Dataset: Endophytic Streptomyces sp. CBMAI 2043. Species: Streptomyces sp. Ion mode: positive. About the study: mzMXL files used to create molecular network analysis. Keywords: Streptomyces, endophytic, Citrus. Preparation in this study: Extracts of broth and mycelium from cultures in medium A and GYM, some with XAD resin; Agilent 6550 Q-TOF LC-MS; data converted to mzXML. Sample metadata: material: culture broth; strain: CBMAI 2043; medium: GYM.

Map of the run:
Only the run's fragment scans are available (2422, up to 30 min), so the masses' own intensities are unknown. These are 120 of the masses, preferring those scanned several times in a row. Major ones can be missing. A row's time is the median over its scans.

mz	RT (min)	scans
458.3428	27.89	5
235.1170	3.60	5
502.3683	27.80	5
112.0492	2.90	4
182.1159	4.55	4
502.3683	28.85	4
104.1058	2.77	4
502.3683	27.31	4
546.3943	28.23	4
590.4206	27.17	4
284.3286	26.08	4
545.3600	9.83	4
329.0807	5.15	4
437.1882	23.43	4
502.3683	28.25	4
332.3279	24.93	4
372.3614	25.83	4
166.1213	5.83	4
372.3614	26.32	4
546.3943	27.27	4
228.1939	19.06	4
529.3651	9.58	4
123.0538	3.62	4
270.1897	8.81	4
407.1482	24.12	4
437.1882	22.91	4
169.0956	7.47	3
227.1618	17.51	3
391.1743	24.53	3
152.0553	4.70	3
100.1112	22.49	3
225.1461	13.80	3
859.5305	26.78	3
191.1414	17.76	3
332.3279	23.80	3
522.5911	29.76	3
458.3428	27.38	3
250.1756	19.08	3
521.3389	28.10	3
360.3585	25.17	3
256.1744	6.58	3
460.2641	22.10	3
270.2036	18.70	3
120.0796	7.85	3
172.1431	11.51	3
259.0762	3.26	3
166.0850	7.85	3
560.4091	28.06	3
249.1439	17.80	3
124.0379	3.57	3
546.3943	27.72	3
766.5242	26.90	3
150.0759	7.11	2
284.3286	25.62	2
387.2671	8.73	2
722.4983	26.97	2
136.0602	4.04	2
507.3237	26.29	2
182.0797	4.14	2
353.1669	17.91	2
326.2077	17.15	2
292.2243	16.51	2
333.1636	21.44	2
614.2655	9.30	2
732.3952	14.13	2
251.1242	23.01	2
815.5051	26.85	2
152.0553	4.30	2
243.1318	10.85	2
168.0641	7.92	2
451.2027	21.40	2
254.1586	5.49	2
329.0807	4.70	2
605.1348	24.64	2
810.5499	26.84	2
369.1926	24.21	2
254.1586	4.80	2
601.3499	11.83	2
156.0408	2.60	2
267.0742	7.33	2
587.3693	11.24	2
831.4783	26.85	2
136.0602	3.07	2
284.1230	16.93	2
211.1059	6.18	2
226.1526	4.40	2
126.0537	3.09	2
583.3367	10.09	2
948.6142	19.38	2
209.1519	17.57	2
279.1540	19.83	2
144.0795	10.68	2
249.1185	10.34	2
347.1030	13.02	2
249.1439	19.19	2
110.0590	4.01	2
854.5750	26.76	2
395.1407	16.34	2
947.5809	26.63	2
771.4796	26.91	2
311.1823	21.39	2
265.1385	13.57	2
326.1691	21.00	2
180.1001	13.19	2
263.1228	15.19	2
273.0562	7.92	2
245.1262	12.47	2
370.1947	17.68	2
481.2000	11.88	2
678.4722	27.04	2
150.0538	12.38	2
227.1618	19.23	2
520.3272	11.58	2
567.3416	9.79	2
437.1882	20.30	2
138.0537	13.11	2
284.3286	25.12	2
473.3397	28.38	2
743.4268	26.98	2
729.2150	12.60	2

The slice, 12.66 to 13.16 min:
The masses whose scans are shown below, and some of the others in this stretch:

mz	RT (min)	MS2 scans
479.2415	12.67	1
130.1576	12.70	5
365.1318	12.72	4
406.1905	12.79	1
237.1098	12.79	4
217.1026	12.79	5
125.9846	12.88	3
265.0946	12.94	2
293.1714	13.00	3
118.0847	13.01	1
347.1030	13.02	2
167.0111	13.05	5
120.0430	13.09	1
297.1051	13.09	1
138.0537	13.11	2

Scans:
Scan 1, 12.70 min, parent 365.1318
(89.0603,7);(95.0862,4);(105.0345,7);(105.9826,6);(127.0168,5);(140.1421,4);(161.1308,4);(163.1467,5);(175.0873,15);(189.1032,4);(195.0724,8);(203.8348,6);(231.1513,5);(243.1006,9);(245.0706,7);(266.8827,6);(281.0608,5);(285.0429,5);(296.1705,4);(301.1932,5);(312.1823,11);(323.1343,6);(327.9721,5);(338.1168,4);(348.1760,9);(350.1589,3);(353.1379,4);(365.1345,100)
Neutral losses: C6H8O6 to 189.1032.

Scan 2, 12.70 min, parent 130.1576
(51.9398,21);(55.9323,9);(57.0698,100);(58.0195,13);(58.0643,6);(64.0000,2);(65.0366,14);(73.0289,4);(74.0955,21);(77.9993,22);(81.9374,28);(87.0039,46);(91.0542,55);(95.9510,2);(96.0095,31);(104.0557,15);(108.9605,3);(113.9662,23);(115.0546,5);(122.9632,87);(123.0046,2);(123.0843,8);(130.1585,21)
The ion is C8H20N+. This scan alone may not settle the call. Some main peaks are unassigned, so the spectrum may be mixed.

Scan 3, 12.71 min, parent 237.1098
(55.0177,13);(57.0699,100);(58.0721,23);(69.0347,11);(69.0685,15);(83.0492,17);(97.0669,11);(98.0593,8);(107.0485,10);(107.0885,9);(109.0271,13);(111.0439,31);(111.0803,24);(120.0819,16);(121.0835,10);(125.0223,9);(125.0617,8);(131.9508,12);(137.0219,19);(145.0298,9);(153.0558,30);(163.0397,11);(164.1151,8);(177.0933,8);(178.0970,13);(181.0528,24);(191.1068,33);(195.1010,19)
Neutral losses: C2H2O to 195.1010, CH2O2 to 191.1068. Ranked ion formulas (unconfirmed): C13H17O4+, score 0.84. The first would be C13H16O4 as [M+H]+. Assuming C13H17O4+: peaks explained: 195.1010 C11H15O3+, 191.1068 C12H15O2+, 163.0397 C9H7O3+, 125.0223 C6H5O3+, 111.0803 C7H11O+, 111.0439 C6H7O2+, 107.0485 C7H7O+, 83.0492 C5H7O+, 57.0699 C4H9+, 55.0177 C3H3O+.

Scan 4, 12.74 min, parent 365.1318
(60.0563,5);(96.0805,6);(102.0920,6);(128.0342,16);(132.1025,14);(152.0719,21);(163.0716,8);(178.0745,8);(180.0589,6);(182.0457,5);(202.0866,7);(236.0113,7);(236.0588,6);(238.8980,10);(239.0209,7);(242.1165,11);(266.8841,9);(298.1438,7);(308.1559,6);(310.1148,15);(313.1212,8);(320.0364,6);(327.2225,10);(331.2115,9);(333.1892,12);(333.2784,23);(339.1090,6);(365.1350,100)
Fragments with one fitting formula: 128.0342 C5H6NO3+, 96.0805 C6H10N+.

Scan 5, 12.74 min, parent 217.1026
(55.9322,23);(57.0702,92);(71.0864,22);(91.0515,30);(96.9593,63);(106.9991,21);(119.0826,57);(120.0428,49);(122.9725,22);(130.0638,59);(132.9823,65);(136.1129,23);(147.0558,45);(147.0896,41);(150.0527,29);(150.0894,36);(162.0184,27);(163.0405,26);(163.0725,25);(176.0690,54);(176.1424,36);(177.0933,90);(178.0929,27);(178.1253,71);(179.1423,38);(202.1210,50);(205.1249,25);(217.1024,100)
Neutral losses: 3 H2O to 163.0725. Fragments with one fitting formula: 57.0702 C4H9+.

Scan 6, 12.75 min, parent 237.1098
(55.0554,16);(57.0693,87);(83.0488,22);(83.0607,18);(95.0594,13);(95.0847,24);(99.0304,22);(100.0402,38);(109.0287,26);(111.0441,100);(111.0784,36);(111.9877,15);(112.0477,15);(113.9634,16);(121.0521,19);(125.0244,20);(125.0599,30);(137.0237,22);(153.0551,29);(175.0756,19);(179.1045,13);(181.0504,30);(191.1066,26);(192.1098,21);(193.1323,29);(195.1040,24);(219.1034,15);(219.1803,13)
The ion is C13H17O4+.

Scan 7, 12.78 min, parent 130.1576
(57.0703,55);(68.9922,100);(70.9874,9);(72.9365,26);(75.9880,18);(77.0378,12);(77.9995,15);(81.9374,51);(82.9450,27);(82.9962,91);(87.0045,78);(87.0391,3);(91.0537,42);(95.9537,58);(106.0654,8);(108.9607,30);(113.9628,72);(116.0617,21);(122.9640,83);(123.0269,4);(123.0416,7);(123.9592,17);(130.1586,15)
The ion is C8H20N+. This scan alone may not settle the call. Some main peaks are unassigned, so the spectrum may be mixed.

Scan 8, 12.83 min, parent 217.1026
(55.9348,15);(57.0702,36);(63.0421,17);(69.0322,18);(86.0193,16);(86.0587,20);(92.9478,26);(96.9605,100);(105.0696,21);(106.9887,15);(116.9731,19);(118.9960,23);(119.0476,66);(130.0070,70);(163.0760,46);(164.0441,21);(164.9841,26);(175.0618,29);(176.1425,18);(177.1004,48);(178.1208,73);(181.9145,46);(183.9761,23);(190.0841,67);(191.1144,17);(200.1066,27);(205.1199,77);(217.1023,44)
Fragments with one fitting formula: 105.0696 C8H9+, 57.0702 C4H9+.

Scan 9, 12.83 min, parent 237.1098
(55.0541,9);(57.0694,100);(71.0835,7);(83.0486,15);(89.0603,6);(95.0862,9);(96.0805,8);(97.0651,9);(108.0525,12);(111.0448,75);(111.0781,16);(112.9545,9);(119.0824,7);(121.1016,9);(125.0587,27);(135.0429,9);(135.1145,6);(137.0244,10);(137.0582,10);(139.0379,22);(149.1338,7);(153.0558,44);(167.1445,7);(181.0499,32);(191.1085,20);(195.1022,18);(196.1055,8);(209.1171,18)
The ion is C13H17O4+.
Peak formulas, by exact mass: 209.1171: C12H17O3+; 195.1022: C11H15O3+; 181.0499: C9H9O4+; 139.0379: C7H7O3+; 125.0587: C7H9O2+; 121.1016: C9H13+; 111.0448: C6H7O2+; 97.0651: C6H9O+; 95.0862: C7H11+; 89.0603: C4H9O2+; 83.0486: C5H7O+; 57.0694: C4H9+; 55.0541: C4H7+

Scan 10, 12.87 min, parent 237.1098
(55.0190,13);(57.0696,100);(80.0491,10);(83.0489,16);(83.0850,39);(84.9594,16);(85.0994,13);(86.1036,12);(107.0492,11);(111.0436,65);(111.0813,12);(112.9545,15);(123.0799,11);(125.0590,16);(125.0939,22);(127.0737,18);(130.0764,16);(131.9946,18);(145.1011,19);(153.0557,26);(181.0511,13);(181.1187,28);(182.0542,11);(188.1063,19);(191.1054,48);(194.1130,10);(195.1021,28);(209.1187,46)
The ion is C13H17O4+.

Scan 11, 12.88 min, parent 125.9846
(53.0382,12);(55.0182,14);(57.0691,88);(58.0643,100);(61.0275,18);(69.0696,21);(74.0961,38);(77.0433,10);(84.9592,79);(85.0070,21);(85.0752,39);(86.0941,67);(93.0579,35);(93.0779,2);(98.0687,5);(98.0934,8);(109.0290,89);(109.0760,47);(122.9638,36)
Not annotated.

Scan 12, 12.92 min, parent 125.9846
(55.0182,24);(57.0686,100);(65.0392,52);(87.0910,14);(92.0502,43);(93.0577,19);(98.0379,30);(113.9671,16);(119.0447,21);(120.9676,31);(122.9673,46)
No confident match or formula.

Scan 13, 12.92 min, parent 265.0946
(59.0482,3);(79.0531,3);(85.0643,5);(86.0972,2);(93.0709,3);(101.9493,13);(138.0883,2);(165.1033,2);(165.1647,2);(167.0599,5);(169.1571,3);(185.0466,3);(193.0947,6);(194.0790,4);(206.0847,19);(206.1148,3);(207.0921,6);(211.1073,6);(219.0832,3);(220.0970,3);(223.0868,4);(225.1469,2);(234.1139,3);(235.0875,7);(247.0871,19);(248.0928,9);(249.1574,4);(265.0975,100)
The ion is C16H13N2O2+.

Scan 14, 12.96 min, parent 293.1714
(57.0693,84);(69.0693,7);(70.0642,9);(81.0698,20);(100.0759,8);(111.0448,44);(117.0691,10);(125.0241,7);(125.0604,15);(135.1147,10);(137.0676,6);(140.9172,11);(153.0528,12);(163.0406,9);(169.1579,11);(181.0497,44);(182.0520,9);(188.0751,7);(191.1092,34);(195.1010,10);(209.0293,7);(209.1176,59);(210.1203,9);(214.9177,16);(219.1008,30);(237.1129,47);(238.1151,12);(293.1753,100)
Fragments with one fitting formula: 100.0759 C5H10NO+, 81.0698 C6H9+, 69.0693 C5H9+, 57.0693 C4H9+.

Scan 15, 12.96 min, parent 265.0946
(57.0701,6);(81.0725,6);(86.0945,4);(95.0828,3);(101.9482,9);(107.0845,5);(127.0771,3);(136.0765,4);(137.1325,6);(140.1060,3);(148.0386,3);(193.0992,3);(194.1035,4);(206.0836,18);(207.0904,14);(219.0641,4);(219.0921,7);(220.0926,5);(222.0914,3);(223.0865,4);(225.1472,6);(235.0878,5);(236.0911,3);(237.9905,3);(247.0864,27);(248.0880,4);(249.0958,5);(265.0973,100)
The ion is C16H13N2O2+.

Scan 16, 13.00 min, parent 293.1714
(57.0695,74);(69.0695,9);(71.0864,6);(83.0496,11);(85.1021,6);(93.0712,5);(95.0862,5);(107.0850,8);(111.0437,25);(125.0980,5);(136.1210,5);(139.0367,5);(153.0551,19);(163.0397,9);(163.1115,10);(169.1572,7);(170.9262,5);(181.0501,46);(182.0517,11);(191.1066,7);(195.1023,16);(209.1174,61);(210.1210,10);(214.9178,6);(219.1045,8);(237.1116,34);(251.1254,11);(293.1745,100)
Best ion formula, uncertain: C17H25O4+. This scan alone may not settle the call.
Peak formulas, by exact mass: 293.1745: C17H25O4+ precursor; 237.1116: C13H17O4+; 209.1174: C12H17O3+; 195.1023: C11H15O3+; 191.1066: C12H15O2+; 181.0501: C9H9O4+; 163.1115: C11H15O+; 163.0397: C9H7O3+; 153.0551: C8H9O3+; 111.0437: C6H7O2+; 107.0850: C8H11+; 95.0862: C7H11+; 85.1021: C6H13+; 83.0496: C5H7O+; 71.0864: C5H11+; 69.0695: C5H9+; 57.0695: C4H9+

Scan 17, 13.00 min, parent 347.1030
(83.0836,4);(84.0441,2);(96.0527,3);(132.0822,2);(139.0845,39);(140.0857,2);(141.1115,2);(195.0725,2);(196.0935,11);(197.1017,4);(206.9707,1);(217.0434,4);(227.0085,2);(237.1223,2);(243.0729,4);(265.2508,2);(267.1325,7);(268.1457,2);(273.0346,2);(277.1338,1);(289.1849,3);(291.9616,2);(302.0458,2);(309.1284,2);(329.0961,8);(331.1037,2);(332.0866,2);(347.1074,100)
Neutral losses: H2O to 329.0961. Ranked ion formulas (unconfirmed): C11H20N2NaO9+, score 0.58. The first would be C11H20N2O9 as [M+Na]+. Assuming C11H20N2NaO9+: assigned product ions: 329.0961 C11H18N2NaO8+, 217.0434 C5H10N2NaO6+, 197.1017 C7H17O6+, 196.0935 C8H15NNaO3+, 139.0845 C5H12N2NaO+, 84.0441 C4H6NO+.

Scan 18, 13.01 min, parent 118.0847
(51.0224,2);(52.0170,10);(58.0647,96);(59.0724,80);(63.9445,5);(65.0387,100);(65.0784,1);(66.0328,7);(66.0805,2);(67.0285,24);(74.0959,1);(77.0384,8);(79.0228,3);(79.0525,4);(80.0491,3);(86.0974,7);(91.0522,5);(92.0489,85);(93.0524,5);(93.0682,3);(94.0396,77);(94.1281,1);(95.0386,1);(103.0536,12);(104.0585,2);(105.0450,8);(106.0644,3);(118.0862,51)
Best ion formula, uncertain: C5H12NO2+.
Peak formulas, by exact mass: 118.0862: C5H12NO2+ precursor; 66.0328: C4H4N+; 65.0387: C5H5+; 58.0647: C3H8N+

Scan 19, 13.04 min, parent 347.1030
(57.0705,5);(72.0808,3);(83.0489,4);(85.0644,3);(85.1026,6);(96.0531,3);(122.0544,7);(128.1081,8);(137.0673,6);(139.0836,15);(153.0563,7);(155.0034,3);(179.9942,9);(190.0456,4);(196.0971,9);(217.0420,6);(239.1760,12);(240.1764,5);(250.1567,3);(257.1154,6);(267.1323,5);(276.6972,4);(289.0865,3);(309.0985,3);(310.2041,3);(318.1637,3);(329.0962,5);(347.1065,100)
Neutral losses: H2O to 329.0962. Fragments with one fitting formula: 85.0644 C5H9O+, 83.0489 C5H7O+, 72.0808 C4H10N+.

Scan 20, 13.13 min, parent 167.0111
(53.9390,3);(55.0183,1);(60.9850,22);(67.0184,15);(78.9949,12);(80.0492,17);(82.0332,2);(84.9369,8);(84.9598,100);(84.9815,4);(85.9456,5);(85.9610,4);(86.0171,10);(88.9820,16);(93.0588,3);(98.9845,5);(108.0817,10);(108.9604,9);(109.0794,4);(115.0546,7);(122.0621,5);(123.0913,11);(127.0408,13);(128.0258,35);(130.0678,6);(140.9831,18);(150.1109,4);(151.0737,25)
No confident match or formula.

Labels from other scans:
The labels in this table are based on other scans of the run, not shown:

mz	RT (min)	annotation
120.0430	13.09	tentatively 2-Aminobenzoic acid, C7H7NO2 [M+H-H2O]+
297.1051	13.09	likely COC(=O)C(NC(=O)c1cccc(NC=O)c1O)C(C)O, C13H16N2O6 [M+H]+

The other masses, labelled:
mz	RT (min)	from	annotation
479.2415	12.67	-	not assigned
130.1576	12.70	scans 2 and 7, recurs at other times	probably C8H20N+ (the spectrum may be mixed) (perhaps background, or a peak's tail)
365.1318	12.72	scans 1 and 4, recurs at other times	not assigned (perhaps background, or a peak's tail)
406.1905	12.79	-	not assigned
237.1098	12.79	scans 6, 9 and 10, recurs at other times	probably C13H17O4+ (perhaps background, or a peak's tail)
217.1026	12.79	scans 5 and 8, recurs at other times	not assigned (perhaps background, or a peak's tail)
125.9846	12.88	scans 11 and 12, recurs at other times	not assigned (perhaps background, or a peak's tail)
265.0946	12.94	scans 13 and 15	probably C16H13N2O2+
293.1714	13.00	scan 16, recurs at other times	tentatively C17H25O4+ (perhaps background, or a peak's tail)
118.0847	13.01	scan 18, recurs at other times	tentatively C5H12NO2+ (perhaps background, or a peak's tail)
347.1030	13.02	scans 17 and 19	not assigned
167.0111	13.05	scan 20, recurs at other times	not assigned (perhaps background, or a peak's tail)
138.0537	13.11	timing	probably [M+H]+ of the molecule that gives 120.0430 (tentatively 2-Aminobenzoic acid)

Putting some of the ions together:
- At 13.09 min, 2 masses probably come from one molecule, tentatively 2-Aminobenzoic acid (C7H7NO2): 120.0430 [M+H-H2O]+ and 138.0537 [M+H]+.